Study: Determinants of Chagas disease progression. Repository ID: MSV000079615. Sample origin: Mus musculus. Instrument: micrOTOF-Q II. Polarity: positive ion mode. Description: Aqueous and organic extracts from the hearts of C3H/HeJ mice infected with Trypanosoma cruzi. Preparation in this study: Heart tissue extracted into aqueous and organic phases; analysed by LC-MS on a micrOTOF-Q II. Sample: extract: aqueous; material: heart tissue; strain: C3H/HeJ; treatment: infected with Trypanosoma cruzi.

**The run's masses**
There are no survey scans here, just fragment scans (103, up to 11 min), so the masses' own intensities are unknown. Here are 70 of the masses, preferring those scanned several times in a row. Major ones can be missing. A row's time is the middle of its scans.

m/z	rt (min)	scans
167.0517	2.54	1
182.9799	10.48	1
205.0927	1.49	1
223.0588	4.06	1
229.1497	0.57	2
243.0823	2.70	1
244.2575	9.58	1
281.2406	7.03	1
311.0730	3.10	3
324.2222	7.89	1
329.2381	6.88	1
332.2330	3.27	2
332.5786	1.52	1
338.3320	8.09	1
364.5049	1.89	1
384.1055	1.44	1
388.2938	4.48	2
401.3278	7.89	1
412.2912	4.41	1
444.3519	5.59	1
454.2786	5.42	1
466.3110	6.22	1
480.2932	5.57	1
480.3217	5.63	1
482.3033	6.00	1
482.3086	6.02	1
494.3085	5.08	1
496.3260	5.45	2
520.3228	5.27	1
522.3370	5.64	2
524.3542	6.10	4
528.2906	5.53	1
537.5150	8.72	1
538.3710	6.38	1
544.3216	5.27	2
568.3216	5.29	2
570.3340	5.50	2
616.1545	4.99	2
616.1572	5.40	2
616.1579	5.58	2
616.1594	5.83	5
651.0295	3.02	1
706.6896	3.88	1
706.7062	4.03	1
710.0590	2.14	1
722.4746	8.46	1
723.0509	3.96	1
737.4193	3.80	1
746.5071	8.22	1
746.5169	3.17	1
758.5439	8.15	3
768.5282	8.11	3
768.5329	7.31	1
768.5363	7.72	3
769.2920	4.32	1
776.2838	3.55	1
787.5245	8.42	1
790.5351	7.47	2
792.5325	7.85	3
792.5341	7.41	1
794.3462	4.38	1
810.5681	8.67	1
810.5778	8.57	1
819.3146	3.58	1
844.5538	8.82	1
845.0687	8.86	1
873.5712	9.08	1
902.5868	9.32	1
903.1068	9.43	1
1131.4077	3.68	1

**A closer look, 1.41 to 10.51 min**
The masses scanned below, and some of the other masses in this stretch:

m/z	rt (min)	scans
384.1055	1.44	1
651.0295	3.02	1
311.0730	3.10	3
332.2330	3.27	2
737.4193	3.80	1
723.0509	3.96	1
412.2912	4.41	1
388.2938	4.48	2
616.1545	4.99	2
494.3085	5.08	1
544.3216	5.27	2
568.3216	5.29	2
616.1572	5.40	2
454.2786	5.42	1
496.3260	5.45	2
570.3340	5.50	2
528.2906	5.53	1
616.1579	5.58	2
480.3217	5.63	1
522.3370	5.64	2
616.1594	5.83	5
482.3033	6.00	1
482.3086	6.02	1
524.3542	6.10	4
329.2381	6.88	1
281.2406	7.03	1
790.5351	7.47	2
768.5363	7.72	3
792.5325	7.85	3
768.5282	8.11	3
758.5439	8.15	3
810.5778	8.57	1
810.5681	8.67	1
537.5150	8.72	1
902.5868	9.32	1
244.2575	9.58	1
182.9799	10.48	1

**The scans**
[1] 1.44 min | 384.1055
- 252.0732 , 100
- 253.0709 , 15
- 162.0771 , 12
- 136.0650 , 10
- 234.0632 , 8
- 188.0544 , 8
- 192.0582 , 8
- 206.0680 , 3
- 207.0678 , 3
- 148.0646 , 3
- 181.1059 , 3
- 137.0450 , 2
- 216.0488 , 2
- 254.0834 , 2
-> Candidate ion formulas, none certain: C15H18N3O9+, score 0.58; C13H23NO10P+, score 0.32. Top candidate: [M+H]+ of C15H17N3O9. Under C15H18N3O9+: assigned product ions: 253.0709 C12H13O6+, 252.0732 C8H14NO8+, 234.0632 C8H12NO7+, 188.0544 C7H10NO5+, 162.0771 C6H12NO4+.

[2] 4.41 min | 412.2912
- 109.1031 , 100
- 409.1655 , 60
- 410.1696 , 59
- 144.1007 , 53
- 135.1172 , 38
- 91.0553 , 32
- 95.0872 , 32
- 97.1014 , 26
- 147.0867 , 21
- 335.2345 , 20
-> Low-mass fragments fit 109.1031 C8H13+, 97.1014 C7H13+, 95.0872 C7H11+.

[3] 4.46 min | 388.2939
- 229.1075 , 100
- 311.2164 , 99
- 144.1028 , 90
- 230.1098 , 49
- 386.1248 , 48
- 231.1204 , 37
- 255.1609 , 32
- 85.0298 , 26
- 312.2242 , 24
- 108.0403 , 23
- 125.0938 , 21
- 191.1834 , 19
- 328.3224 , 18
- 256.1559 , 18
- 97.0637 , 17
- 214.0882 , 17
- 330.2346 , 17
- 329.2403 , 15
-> Low-mass fragments fit 85.0298 C4H5O2+.

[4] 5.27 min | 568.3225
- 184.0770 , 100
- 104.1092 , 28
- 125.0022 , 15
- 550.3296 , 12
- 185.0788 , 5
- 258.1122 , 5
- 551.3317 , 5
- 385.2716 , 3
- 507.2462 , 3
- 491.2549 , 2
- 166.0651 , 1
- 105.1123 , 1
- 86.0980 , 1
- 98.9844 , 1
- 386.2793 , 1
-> A weak lead: PC 18:1;O2, C26H50NO10P, [M+H]+. Confidence 0.86.
Assigned peaks: m/z 184.0770 C12H10NO+

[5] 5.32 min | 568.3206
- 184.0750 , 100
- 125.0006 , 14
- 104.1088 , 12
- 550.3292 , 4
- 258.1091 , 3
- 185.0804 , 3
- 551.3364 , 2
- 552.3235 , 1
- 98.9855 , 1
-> A weak lead: PC 18:1;O2, C26H50NO10P, [M+H]+. This scan alone may not settle the call. Confidence 0.78.
Assigned peaks: m/z 104.1088 C5H14NO+; m/z 125.0006 C2H6O4P+

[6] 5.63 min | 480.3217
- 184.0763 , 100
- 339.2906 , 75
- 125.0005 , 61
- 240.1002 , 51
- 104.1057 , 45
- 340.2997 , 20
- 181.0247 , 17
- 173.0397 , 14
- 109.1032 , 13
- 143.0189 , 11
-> Low-mass fragments fit 109.1032 C8H13+, 104.1057 C5H14NO+. Often a marker: 104.1057 (choline); isomers are possible.

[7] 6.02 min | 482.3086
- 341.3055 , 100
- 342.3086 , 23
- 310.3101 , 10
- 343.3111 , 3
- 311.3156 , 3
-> Candidate ion formulas, none certain: C23H49NO5PS+, score 0.09; C25H44N3O4S+, score 0.08.

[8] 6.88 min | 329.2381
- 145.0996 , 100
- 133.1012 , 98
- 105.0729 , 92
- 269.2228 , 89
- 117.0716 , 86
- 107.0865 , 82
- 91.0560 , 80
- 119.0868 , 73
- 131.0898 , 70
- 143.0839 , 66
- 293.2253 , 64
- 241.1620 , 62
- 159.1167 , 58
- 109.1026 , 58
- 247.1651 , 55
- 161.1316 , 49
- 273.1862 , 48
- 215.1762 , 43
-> Low-mass fragments fit 109.1026 C8H13+, 107.0865 C8H11+.

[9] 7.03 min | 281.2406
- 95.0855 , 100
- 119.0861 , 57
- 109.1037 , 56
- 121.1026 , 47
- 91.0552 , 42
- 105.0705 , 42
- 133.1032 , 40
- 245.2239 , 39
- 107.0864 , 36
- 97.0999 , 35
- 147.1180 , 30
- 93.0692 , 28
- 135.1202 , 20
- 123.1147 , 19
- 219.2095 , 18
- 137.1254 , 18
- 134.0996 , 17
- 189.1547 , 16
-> Unknown.

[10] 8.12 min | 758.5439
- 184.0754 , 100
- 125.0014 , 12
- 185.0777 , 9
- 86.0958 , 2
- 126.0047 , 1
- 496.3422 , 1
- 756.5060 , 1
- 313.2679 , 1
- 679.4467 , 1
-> Best ion formula, uncertain: C41H77NO9P+. Confidence 0.68.
Assigned peaks: m/z 125.0014 C2H6O4P+

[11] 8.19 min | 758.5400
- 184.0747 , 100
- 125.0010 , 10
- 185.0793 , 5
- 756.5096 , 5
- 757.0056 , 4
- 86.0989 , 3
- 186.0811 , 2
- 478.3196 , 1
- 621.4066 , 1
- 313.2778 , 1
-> Best ion formula, uncertain: C41H77NO9P+. Confidence 0.68.
Assigned peaks: m/z 125.0010 C2H6O4P+

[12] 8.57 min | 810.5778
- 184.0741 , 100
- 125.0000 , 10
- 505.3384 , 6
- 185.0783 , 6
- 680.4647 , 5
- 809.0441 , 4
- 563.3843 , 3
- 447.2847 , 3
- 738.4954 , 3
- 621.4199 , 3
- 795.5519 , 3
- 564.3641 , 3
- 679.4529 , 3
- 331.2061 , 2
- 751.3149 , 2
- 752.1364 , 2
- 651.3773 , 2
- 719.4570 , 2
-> Best ion formula, uncertain: C45H81NO9P+.
Assigned peaks: m/z 125.0000 C2H6O4P+; m/z 680.4647 C38H67NO7P+

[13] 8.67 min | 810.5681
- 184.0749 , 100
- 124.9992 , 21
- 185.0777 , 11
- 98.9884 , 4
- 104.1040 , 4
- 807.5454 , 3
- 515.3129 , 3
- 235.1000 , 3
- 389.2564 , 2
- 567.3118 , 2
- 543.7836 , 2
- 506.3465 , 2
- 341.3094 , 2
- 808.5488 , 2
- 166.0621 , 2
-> Best ion formula, uncertain: C45H81NO9P+.
Assigned peaks: m/z 124.9992 C2H6O4P+

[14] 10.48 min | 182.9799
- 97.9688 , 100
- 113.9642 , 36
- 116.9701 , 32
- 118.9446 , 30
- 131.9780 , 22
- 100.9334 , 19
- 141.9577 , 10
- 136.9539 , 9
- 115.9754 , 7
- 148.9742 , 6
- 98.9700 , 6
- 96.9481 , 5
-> Likely inorganic or metal-containing ion. Confidence 0.80.

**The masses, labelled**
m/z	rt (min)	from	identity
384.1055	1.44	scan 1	unlabelled
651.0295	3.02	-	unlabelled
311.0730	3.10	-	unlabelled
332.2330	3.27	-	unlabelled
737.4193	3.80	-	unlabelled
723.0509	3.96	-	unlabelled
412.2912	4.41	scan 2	unlabelled
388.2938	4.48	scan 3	unlabelled
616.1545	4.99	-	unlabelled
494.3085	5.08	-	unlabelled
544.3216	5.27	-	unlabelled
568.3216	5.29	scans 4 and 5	tentatively PC 18:1;O2, C26H50NO10P [M+H]+
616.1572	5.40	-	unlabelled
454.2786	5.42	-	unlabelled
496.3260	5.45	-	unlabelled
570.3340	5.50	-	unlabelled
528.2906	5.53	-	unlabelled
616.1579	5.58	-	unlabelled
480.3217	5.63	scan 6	unlabelled
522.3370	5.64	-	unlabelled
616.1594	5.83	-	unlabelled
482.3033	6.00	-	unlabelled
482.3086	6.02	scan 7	unlabelled
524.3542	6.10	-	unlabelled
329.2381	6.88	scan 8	unlabelled
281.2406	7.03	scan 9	unlabelled
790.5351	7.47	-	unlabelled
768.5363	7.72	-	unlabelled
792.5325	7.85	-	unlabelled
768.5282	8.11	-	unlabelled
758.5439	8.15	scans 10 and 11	tentatively C41H77NO9P+
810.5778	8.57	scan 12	tentatively C45H81NO9P+
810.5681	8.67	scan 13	tentatively C45H81NO9P+
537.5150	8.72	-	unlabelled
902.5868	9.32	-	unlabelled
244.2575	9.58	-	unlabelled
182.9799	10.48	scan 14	probably an inorganic or metal-containing ion